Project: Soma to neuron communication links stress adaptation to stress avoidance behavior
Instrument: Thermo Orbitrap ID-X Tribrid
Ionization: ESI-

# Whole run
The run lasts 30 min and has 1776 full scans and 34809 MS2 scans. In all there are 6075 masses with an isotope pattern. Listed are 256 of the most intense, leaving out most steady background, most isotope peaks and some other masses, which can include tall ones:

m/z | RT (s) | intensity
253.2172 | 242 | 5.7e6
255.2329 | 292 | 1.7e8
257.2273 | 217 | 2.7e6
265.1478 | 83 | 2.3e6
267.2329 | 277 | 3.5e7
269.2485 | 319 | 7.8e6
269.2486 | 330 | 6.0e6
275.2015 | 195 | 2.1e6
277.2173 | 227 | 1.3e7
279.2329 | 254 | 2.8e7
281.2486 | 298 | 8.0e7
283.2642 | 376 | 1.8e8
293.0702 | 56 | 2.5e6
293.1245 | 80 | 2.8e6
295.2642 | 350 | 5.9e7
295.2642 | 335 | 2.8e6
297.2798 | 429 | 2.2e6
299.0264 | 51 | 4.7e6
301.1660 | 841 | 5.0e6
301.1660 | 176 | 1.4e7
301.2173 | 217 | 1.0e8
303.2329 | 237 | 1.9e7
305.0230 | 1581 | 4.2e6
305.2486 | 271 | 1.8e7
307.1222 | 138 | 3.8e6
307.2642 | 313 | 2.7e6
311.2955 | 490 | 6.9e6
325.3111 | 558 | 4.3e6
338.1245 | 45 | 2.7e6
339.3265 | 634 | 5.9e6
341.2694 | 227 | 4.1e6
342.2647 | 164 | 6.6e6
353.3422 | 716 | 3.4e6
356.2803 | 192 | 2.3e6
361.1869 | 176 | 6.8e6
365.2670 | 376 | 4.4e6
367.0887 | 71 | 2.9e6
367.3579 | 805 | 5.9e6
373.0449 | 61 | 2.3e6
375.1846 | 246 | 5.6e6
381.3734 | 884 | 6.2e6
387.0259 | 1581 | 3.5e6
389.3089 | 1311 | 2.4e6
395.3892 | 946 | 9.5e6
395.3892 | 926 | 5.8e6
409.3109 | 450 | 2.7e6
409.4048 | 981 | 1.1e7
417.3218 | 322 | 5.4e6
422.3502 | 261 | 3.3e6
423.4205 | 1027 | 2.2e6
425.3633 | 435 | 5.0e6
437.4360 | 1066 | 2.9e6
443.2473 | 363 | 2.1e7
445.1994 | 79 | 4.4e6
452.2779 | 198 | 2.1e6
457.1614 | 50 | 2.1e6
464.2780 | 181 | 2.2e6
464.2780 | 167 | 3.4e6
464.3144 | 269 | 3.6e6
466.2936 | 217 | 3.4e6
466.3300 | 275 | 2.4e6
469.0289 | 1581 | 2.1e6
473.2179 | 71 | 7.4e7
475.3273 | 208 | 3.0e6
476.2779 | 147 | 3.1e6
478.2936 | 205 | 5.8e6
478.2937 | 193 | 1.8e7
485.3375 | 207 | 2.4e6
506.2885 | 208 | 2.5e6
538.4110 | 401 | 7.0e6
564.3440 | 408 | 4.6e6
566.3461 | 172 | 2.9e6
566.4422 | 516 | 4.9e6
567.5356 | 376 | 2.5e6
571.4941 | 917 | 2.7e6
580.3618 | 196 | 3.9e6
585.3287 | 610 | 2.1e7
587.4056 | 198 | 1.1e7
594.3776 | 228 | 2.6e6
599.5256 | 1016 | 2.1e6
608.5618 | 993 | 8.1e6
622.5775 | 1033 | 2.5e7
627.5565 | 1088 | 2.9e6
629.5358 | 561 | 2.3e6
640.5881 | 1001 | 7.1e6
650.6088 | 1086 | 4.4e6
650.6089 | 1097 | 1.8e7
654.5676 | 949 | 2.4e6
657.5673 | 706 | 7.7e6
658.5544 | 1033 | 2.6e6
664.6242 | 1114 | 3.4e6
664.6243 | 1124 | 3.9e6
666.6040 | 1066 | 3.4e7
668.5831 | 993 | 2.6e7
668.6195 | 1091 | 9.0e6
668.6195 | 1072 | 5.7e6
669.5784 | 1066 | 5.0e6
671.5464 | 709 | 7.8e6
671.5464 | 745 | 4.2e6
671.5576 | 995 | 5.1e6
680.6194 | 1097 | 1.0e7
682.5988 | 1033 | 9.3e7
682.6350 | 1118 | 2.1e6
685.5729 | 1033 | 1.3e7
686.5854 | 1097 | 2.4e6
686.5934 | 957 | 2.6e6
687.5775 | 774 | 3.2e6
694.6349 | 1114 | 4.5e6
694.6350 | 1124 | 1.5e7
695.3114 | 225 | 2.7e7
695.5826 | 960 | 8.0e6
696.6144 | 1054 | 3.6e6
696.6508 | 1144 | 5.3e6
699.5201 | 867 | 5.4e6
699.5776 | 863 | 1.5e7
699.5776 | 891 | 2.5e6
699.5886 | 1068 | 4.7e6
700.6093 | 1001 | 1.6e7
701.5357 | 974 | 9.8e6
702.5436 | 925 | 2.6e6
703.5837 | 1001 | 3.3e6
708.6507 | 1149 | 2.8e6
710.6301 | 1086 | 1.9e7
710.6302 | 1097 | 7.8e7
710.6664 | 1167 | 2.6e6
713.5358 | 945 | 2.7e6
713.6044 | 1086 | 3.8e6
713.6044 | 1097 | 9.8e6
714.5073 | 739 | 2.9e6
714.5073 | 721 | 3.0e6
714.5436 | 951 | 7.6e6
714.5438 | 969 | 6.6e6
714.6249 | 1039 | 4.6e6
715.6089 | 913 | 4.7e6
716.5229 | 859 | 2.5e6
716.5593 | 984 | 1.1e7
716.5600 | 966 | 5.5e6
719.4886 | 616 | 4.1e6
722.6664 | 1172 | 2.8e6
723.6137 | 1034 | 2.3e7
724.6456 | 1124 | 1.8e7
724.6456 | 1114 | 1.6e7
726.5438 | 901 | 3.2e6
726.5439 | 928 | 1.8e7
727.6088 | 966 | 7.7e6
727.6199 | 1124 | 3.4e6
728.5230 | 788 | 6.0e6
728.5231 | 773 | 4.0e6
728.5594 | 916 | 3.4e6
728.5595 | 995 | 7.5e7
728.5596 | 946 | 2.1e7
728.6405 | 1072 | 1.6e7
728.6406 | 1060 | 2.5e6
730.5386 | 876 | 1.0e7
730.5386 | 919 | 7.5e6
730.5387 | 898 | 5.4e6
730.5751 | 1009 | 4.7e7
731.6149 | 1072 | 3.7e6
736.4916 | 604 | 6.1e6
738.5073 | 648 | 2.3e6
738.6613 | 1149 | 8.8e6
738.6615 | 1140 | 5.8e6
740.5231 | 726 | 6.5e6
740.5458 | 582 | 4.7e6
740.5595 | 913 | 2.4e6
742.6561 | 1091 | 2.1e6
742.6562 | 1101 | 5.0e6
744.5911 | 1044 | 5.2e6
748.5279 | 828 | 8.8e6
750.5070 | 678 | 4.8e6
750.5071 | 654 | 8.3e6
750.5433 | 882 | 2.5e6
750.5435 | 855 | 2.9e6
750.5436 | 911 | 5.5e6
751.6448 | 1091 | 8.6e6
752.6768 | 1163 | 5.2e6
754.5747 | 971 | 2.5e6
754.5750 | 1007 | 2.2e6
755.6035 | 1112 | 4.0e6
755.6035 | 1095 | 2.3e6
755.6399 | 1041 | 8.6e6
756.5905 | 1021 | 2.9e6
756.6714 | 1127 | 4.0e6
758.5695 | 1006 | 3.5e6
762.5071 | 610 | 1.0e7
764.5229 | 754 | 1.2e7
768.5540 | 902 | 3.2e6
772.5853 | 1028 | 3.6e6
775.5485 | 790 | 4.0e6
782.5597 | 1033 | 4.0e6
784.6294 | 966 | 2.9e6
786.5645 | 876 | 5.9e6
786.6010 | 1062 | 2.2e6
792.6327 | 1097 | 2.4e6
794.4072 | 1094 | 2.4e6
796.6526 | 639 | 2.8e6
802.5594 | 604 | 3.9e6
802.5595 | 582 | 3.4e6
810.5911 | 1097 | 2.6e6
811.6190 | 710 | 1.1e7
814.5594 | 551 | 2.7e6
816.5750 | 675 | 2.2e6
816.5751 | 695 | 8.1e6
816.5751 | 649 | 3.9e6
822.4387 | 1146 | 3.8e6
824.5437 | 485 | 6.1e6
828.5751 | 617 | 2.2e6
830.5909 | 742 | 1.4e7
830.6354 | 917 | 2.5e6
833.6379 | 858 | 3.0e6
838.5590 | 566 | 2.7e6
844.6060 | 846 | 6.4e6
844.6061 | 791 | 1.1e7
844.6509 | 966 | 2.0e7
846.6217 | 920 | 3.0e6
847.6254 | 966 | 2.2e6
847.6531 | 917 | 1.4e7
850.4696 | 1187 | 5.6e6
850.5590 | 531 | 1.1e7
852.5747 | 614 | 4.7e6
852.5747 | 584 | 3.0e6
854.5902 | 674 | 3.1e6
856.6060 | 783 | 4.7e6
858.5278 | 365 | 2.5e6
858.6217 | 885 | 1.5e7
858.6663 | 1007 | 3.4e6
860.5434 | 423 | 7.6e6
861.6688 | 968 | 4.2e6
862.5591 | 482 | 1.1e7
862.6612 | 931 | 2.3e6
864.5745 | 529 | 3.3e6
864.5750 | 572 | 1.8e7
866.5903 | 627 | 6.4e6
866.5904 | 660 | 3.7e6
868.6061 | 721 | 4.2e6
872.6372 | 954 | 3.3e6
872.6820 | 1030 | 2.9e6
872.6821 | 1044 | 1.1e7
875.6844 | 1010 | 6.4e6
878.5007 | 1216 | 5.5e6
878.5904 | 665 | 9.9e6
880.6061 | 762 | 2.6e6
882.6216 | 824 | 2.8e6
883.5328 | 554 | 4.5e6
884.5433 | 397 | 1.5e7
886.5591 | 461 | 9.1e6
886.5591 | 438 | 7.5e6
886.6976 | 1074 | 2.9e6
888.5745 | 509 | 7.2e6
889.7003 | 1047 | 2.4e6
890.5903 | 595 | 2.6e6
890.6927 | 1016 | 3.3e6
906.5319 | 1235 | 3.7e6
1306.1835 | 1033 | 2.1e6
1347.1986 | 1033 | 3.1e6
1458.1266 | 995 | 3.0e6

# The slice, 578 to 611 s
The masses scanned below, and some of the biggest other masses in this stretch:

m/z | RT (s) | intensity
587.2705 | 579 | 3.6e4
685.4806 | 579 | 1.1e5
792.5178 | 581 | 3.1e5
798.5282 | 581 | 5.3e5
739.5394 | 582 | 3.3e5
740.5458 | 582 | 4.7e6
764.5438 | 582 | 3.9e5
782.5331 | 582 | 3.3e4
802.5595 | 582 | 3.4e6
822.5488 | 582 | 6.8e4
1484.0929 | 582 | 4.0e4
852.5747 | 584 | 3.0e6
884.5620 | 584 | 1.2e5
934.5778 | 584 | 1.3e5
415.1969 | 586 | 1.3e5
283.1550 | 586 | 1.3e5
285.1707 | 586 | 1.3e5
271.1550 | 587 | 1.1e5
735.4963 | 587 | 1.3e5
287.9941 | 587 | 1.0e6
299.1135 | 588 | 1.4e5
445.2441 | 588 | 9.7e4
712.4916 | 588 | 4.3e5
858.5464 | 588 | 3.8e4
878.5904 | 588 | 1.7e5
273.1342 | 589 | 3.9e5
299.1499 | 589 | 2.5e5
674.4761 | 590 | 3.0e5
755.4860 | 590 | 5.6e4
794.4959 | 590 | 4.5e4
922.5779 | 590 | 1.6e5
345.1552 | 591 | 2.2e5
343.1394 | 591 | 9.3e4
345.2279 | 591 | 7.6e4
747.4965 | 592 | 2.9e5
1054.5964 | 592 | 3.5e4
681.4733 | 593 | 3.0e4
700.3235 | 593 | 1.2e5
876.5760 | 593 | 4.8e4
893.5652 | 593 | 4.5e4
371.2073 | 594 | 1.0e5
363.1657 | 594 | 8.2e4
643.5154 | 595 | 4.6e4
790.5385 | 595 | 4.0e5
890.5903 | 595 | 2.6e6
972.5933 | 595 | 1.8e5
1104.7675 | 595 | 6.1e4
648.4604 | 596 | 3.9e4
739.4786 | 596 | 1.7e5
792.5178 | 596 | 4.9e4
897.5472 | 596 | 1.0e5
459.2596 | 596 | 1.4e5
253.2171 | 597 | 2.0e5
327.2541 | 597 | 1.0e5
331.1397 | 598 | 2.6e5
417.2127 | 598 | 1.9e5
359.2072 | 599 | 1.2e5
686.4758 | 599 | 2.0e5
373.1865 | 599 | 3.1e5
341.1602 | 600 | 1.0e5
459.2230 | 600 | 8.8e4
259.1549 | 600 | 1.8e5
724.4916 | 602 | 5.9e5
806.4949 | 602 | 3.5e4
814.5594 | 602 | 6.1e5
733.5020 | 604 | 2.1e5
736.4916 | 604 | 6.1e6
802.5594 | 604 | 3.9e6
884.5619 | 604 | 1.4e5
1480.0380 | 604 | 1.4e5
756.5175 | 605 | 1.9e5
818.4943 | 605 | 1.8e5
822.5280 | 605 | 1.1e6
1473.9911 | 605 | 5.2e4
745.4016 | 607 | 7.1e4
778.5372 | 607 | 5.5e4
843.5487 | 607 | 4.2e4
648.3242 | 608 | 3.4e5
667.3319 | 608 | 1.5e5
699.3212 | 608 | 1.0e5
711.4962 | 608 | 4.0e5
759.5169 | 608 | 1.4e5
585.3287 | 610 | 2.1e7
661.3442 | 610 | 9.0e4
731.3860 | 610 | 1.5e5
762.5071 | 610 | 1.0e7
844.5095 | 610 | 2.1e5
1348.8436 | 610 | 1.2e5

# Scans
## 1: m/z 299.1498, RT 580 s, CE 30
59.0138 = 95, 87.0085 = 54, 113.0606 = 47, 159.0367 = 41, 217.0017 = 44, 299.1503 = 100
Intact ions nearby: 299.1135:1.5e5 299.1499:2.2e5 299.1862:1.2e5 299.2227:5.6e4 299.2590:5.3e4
Tentative composition C15H23O6-. A better scan would help confirm this. The spectrum may be mixed.
Assigned peaks:
- 299.1503 C15H23O6- precursor
- 113.0606 C6H9O2-
- 87.0085 C3H3O3-
- 59.0138 C2H3O2-

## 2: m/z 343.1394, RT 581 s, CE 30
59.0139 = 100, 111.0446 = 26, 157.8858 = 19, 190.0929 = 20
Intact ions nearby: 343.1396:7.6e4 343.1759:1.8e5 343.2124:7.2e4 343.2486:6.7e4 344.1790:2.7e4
Tentative composition C16H23O8-. The spectrum may be mixed.
Assigned peaks:
- 111.0446 C6H7O2-
- 59.0139 C2H3O2-

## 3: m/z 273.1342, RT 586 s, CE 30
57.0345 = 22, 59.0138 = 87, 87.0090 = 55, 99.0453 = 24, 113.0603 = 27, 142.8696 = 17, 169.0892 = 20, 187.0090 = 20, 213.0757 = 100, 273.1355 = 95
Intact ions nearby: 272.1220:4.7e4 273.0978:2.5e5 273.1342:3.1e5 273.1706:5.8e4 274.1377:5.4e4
The ion is C13H21O6-. The spectrum may be mixed.
Assigned peaks:
- 273.1355 C13H21O6- precursor
- 113.0603 C6H9O2-
- 99.0453 C5H7O2-
- 87.0090 C3H3O3-
- 59.0138 C2H3O2-
- 57.0345 C3H5O-

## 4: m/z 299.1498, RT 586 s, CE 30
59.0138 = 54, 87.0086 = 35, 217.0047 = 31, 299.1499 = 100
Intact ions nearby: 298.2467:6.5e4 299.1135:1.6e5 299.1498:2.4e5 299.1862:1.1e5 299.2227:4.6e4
The ion is C15H23O6-. A better scan would help confirm this. The spectrum may be mixed.
Assigned peaks:
- 299.1499 C15H23O6- precursor
- 87.0086 C3H3O3-
- 59.0138 C2H3O2-

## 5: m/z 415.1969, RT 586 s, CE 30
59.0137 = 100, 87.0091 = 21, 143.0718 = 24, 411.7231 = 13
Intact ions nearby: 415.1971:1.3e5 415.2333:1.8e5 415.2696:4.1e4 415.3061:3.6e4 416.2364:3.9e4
Tentative composition C20H31O9-. The spectrum may be mixed.
Assigned peaks:
- 143.0718 C7H11O3-
- 87.0091 C3H3O3-
- 59.0137 C2H3O2-

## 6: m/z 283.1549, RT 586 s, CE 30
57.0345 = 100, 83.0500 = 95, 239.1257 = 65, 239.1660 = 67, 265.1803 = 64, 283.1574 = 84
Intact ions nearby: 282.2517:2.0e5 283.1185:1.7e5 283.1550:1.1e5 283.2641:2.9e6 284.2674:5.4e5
[M-H]- of C15H24O5, probably Dihydroartemisinin, CC1CCC2C(C)C(O)OC3OC4(C)CCC1C32OO4. The spectrum may be mixed.
Assigned peaks:
- 283.1574 C15H23O5- precursor
- 239.1660 C14H23O3- (CO2 lost)
- 83.0500 C5H7O-
- 57.0345 C3H5O-
Candidates for C15H24O5 [M-H]-, with the chance of each:
- Dihydroartemisinin, CC1CCC2C(C)C(O)OC3OC4(C)CCC1C32OO4: 77%
- not listed: 23%

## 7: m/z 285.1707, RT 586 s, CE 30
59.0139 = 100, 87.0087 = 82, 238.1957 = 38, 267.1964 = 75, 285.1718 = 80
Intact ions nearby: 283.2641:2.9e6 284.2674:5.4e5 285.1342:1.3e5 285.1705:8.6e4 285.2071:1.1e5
Tentative composition C15H25O5-. The spectrum may be mixed.
Assigned peaks:
- 285.1718 C15H25O5- precursor
- 87.0087 C3H3O3-
- 59.0139 C2H3O2-

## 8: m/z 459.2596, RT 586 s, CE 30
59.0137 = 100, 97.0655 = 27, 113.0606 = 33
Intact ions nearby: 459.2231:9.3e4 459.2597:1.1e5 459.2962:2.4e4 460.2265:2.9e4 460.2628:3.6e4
Tentative composition C23H39O9-. The spectrum may be mixed.
Assigned peaks:
- 113.0606 C6H9O2-
- 97.0655 C6H9O-
- 59.0137 C2H3O2-

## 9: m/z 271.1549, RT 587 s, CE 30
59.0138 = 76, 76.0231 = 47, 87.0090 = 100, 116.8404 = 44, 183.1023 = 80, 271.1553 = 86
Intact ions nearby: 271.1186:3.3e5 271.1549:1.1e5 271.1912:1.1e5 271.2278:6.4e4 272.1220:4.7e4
Tentative composition C14H23O5-. The spectrum may be mixed.
Assigned peaks:
- 271.1553 C14H23O5- precursor
- 183.1023 C10H15O3- (C4H8O2 lost)
- 87.0090 C3H3O3-
- 59.0138 C2H3O2-

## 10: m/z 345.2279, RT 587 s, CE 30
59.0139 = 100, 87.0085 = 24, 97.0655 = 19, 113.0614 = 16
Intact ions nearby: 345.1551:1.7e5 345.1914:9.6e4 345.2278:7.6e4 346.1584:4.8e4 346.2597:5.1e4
Tentative composition C18H33O6-. The spectrum may be mixed.
Assigned peaks:
- 113.0614 C6H9O2-
- 97.0655 C6H9O-
- 87.0085 C3H3O3-
- 59.0139 C2H3O2-

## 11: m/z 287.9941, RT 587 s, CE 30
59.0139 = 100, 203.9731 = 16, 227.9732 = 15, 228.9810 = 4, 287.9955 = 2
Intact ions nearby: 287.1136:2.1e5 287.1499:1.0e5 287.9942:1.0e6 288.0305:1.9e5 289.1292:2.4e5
Ranked ion formulas (unconfirmed): C8H8N3O5P2-, score 0.73; C6H11NO8PS-, score 0.22. The first would be C8H9N3O5P2 as [M-H]-. If C8H8N3O5P2-: peaks explained: 227.9732 C6H4N3O3P2-, 203.9731 C4H4N3O3P2-, 59.0139 C2H3O2-. Losses from the precursor: C2H4O2 to 227.9732.

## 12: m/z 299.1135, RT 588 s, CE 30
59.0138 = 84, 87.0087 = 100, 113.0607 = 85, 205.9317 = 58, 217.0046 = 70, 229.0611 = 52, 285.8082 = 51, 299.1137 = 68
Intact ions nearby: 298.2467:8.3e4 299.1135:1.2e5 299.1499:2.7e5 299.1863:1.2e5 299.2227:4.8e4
Tentative composition C14H19O7-. A better scan would help confirm this. The spectrum may be mixed.
Assigned peaks:
- 299.1137 C14H19O7- precursor
- 113.0607 C6H9O2-
- 87.0087 C3H3O3-
- 59.0138 C2H3O2-

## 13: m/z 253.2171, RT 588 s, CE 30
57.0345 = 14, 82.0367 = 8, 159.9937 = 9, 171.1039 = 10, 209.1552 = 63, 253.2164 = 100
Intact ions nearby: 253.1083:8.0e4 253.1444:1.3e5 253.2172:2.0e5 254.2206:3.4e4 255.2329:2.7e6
C16H29O2-; most likely C16H30O2 as [M-H]-. No structure assigned. The spectrum may be mixed.
Assigned peaks:
- 253.2164 C16H29O2- precursor
- 209.1552 C13H21O2- (C3H8 lost)
- 57.0345 C3H5O-

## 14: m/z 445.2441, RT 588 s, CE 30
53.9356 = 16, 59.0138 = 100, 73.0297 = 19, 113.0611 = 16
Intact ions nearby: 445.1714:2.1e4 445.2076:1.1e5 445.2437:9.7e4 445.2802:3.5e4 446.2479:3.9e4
Tentative composition C22H37O9-. A better scan would help confirm this. The spectrum may be mixed.
Assigned peaks:
- 113.0611 C6H9O2-
- 73.0297 C3H5O2-
- 59.0138 C2H3O2-

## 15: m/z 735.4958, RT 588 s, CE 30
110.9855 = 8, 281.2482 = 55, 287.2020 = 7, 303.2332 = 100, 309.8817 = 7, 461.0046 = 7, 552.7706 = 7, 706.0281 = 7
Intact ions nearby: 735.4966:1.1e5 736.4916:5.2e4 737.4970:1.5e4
C42H72O8P-; most likely C42H73O8P as [M-H]-. No structure assigned.
Assigned peaks:
- 303.2332 C20H31O2-
- 287.2020 C19H27O2-
- 281.2482 C18H33O2-
- 110.9855 CH4O4P-
Candidates for C42H73O8P [M-H]-, with the chance of each:
- CCC=CCC=CCC=CCC=CCCCCCCC(=O)OC(COC(=O)CCCCCCCC=CCCCCCCCC)COP(=O)(O)OC: 47%
- CCC=CCC=CCC=CCC=CCCCCC(=O)OC(COC(=O)CCCCCCCCCC=CCCCCCCCC)COP(=O)(O)OC: 3%
- not listed: 50%

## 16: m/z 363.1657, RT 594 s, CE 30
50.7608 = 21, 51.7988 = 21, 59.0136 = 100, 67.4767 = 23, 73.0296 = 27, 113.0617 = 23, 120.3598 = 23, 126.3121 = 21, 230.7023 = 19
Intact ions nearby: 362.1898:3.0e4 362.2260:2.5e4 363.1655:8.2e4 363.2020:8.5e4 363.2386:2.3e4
The ion is C16H27O9-. The spectrum may be mixed.
Assigned peaks:
- 113.0617 C6H9O2-
- 73.0296 C3H5O2-
- 59.0136 C2H3O2-

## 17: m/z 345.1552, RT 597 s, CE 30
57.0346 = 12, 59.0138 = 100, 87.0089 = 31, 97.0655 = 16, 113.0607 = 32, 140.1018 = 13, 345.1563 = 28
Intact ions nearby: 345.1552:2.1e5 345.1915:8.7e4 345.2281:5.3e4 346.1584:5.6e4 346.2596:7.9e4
The ion is C16H25O8-.
Assigned peaks:
- 345.1563 C16H25O8- precursor
- 113.0607 C6H9O2-
- 97.0655 C6H9O-
- 87.0089 C3H3O3-
- 59.0138 C2H3O2-
- 57.0346 C3H5O-

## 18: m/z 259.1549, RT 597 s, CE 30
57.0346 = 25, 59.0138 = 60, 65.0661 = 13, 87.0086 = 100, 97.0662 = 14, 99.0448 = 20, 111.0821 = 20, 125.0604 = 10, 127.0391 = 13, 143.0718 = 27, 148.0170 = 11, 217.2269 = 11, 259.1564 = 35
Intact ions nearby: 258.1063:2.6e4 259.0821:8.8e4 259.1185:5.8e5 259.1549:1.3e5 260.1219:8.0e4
The ion is C13H23O5-.
Assigned peaks:
- 259.1564 C13H23O5- precursor
- 143.0718 C7H11O3-
- 127.0391 C6H7O3-
- 125.0604 C7H9O2-
- 111.0821 C7H11O-
- 99.0448 C5H7O2-
- 97.0662 C6H9O-
- 87.0086 C3H3O3-
- 59.0138 C2H3O2-
- 57.0346 C3H5O-

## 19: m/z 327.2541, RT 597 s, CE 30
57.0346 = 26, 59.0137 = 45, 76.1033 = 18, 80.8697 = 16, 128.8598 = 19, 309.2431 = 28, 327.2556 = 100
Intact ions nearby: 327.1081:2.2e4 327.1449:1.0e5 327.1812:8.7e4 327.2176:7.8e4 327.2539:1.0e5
The ion is C19H35O4-.
Assigned peaks:
- 327.2556 C19H35O4- precursor
- 309.2431 C19H33O3- (H2O lost)
- 59.0137 C2H3O2-
- 57.0346 C3H5O-

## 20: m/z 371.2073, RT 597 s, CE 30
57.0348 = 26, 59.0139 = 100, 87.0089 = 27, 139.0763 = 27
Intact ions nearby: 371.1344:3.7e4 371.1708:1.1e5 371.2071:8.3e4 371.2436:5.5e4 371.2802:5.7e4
The ion is C19H31O7-.
Assigned peaks:
- 139.0763 C8H11O2-
- 87.0089 C3H3O3-
- 59.0139 C2H3O2-
- 57.0348 C3H5O-

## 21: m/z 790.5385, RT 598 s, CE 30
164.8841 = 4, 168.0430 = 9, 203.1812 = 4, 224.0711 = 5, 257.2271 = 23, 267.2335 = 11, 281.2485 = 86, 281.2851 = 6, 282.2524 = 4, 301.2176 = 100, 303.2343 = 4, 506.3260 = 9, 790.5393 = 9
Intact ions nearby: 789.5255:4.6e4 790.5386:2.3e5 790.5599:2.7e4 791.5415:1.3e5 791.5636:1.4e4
The ion is C45H77NO8P-. Likely class: Glycerophospholipids.
Assigned peaks:
- 790.5393 C45H77NO8P- precursor
- 506.3260 C25H49NO7P-
- 301.2176 C20H29O2-
- 281.2851 C19H37O-
- 281.2485 C18H33O2-
- 267.2335 C17H31O2-
- 257.2271 C19H29-
- 224.0711 C14H10NO2-
- 203.1812 C15H23-
- 168.0430 C4H11NO4P-

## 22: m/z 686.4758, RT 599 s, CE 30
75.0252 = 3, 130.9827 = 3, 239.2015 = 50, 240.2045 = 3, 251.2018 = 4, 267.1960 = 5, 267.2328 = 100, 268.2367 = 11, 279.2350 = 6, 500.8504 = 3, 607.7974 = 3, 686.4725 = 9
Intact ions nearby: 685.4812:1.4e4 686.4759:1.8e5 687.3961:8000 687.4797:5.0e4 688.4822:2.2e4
C37H69NO8P-; most likely C37H70NO8P as [M-H]-. No structure assigned.
Assigned peaks:
- 686.4725 C37H69NO8P- precursor
- 267.2328 C17H31O2-
- 267.1960 C16H27O3-
- 239.2015 C15H27O2-

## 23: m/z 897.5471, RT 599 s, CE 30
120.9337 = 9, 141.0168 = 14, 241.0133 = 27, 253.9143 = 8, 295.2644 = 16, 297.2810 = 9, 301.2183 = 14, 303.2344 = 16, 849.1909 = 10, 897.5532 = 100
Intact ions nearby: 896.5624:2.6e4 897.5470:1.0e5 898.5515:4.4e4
Lipid: PI 39:5 (C48H83O13P, [M-H]-).
Assigned peaks:
- 897.5532 C48H82O13P- precursor
- 301.2183 C20H29O2-
- 295.2644 C19H35O2-

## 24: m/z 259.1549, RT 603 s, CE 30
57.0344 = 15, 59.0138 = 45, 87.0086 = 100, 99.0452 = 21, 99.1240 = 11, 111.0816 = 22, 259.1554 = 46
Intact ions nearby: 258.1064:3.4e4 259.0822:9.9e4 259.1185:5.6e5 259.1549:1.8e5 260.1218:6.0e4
The ion is C13H23O5-.
Assigned peaks:
- 259.1554 C13H23O5- precursor
- 111.0816 C7H11O-
- 99.0452 C5H7O2-
- 87.0086 C3H3O3-
- 59.0138 C2H3O2-
- 57.0344 C3H5O-

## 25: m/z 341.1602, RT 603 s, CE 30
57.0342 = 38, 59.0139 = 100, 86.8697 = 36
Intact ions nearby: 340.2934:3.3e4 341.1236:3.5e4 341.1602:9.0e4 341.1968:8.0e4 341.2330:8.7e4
The ion is C17H25O7-.
Assigned peaks:
- 59.0139 C2H3O2-
- 57.0342 C3H5O-

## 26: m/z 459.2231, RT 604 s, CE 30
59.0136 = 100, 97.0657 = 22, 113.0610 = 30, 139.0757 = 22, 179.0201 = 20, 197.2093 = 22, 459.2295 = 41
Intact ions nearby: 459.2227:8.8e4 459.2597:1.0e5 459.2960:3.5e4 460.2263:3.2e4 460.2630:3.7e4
The ion is C22H35O10-.
Assigned peaks:
- 179.0201 C5H7O7-
- 139.0757 C8H11O2-
- 113.0610 C6H9O2-
- 97.0657 C6H9O-
- 59.0136 C2H3O2-

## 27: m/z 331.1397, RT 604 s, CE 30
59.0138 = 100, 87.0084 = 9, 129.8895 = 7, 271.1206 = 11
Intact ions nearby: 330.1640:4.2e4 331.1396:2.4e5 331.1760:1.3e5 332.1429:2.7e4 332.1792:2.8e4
The ion is C15H23O8-.
Assigned peaks:
- 87.0084 C3H3O3-
- 59.0138 C2H3O2-

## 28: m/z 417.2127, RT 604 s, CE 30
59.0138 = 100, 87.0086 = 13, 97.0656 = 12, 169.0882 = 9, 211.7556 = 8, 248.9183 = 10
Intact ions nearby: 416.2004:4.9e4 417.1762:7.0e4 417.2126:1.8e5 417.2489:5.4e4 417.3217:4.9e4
The ion is C20H33O9-.
Assigned peaks:
- 97.0656 C6H9O-
- 87.0086 C3H3O3-
- 59.0138 C2H3O2-

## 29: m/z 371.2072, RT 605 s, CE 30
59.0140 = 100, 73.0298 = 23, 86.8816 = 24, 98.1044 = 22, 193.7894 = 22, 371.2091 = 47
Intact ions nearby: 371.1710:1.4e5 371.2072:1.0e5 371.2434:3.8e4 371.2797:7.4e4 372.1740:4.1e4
The ion is C19H31O7-.
Assigned peaks:
- 371.2091 C19H31O7- precursor
- 73.0298 C3H5O2-
- 59.0140 C2H3O2-

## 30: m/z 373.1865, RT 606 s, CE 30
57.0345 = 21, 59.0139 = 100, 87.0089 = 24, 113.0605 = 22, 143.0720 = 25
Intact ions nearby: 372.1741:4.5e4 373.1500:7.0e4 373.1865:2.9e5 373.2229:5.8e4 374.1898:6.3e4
The ion is C18H29O8-.
Assigned peaks:
- 143.0720 C7H11O3-
- 113.0605 C6H9O2-
- 87.0089 C3H3O3-
- 59.0139 C2H3O2-
- 57.0345 C3H5O-

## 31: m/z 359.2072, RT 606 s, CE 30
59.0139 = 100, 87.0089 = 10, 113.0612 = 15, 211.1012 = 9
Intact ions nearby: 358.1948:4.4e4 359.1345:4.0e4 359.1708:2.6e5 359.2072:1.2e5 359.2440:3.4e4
The ion is C18H31O7-.
Assigned peaks:
- 113.0612 C6H9O2-
- 87.0089 C3H3O3-
- 59.0139 C2H3O2-

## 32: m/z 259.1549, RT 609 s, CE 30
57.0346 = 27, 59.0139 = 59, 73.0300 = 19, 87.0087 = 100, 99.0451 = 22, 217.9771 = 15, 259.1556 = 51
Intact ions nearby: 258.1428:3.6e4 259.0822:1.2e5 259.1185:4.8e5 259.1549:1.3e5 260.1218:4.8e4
The ion is C13H23O5-.
Assigned peaks:
- 259.1556 C13H23O5- precursor
- 99.0451 C5H7O2-
- 87.0087 C3H3O3-
- 73.0300 C3H5O2-
- 59.0139 C2H3O2-
- 57.0346 C3H5O-

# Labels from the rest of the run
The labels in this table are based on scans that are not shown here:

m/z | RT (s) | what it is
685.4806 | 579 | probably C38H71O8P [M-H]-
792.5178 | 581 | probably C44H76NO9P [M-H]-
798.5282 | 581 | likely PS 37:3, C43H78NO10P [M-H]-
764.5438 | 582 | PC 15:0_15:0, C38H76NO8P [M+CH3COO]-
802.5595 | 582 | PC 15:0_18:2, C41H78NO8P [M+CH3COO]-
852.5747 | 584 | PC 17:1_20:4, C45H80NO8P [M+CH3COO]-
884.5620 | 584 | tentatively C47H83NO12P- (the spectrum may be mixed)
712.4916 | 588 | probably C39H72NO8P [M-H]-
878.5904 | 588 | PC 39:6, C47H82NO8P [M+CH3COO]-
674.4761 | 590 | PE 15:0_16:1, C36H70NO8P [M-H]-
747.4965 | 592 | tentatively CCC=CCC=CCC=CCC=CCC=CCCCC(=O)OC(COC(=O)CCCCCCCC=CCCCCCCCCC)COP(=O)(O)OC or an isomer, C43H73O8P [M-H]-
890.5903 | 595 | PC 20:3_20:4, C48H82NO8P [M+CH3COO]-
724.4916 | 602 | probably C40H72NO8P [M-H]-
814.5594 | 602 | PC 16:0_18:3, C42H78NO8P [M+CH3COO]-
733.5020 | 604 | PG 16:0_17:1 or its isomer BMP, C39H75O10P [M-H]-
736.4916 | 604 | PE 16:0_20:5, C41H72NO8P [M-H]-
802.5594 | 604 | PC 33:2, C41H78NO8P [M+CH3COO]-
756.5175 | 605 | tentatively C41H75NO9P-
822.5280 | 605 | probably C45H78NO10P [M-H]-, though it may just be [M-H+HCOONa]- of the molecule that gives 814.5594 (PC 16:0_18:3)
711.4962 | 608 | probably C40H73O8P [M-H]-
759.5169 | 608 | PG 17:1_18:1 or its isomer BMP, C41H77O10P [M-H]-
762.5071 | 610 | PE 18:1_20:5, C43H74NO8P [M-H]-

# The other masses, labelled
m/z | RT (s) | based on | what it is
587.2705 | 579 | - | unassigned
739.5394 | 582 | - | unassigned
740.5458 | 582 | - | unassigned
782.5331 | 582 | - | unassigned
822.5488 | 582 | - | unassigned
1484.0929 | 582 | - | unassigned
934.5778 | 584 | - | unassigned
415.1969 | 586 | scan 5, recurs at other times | tentatively C20H31O9- (the spectrum may be mixed) (perhaps background, or a peak's tail)
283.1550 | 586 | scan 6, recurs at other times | likely Dihydroartemisinin, C15H24O5 [M-H]- (the spectrum may be mixed) (perhaps background, or a peak's tail)
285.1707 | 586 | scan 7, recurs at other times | tentatively C15H25O5- (the spectrum may be mixed) (perhaps background, or a peak's tail)
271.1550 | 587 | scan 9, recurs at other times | tentatively C14H23O5- (the spectrum may be mixed) (perhaps background, or a peak's tail)
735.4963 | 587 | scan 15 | probably C42H73O8P [M-H]-
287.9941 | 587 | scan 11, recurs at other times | unassigned (perhaps background, or a peak's tail)
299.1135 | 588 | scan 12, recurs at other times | tentatively C14H19O7- (the spectrum may be mixed) (perhaps background, or a peak's tail)
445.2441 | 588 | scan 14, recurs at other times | tentatively C22H37O9- (the spectrum may be mixed) (perhaps background, or a peak's tail)
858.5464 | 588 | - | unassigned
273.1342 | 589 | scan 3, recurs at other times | C13H21O6- (the spectrum may be mixed) (perhaps background, or a peak's tail)
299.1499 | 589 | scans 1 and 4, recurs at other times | tentatively C15H23O6- (the spectrum may be mixed) (perhaps background, or a peak's tail)
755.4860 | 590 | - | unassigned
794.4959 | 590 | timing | probably [M-H+CH3COONa]- of the molecule that gives 712.4916 (C39H72NO8P)
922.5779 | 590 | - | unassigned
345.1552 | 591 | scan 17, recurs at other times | C16H25O8- (perhaps background, or a peak's tail)
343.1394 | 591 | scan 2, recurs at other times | tentatively C16H23O8- (the spectrum may be mixed) (perhaps background, or a peak's tail)
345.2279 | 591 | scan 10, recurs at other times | tentatively C18H33O6- (the spectrum may be mixed) (perhaps background, or a peak's tail)
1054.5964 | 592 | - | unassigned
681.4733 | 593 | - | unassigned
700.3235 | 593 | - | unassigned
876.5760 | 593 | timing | probably [M+HCOO]- of the molecule that gives 890.5903 (PC 20:3_20:4)
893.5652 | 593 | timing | probably [M+NO3]- of the molecule that gives 890.5903 (PC 20:3_20:4)
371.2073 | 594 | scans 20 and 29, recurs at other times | C19H31O7- (perhaps background, or a peak's tail)
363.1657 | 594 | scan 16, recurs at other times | C16H27O9- (the spectrum may be mixed) (perhaps background, or a peak's tail)
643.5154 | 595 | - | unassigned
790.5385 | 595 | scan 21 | C45H77NO8P-
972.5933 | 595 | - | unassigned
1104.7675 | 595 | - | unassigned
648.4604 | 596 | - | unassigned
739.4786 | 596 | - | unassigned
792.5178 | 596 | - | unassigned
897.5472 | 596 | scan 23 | PI 39:5, C48H83O13P [M-H]-
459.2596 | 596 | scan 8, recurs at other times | tentatively C23H39O9- (the spectrum may be mixed) (perhaps background, or a peak's tail)
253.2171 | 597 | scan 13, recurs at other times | probably C16H30O2 [M-H]- (the spectrum may be mixed) (perhaps background, or a peak's tail)
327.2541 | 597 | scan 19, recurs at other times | C19H35O4- (perhaps background, or a peak's tail)
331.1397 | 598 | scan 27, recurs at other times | C15H23O8- (perhaps background, or a peak's tail)
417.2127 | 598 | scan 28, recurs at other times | C20H33O9- (perhaps background, or a peak's tail)
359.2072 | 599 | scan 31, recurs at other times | C18H31O7- (perhaps background, or a peak's tail)
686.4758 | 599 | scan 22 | probably C37H70NO8P [M-H]-
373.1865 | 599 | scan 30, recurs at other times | C18H29O8- (perhaps background, or a peak's tail)
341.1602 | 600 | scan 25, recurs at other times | C17H25O7- (perhaps background, or a peak's tail)
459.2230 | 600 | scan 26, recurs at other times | C22H35O10- (perhaps background, or a peak's tail)
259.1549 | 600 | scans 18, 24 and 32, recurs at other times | C13H23O5- (perhaps background, or a peak's tail)
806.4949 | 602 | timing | probably [M-H+CH3COONa]- of the molecule that gives 724.4916 (C40H72NO8P)
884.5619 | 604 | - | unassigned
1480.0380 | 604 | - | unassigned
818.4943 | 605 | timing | probably [M-H+CH3COONa]- of the molecule that gives 736.4916 (PE 16:0_20:5)
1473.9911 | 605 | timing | probably [2M-H]- of the molecule that gives 736.4916 (PE 16:0_20:5)
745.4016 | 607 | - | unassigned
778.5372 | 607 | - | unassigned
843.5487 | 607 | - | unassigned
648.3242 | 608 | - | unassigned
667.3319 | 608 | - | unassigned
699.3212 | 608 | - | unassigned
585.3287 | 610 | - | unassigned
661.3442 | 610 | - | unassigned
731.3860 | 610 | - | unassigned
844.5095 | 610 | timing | probably [M-H+CH3COONa]- of the molecule that gives 762.5071 (PE 18:1_20:5)
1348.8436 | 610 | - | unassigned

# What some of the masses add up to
- At 588 s, 2 masses probably come from one molecule, C39H72NO8P: 712.4916 [M-H]- and 794.4959 [M-H+CH3COONa]-.
- At 595 s, 3 masses probably come from one molecule, PC 20:3_20:4 (C48H82NO8P): 890.5903 [M+CH3COO]-, 876.5760 [M+HCOO]- and 893.5652 [M+NO3]-.
- At 602 s, 2 masses probably come from one molecule, C40H72NO8P: 724.4916 [M-H]- and 806.4949 [M-H+CH3COONa]-.
- At 604 s, 3 masses probably come from one molecule, PE 16:0_20:5 (C41H72NO8P): 736.4916 [M-H]-, 818.4943 [M-H+CH3COONa]- and 1473.9911 [2M-H]-.
- At 610 s, 2 masses probably come from one molecule, PE 18:1_20:5 (C43H74NO8P): 762.5071 [M-H]- and 844.5095 [M-H+CH3COONa]-.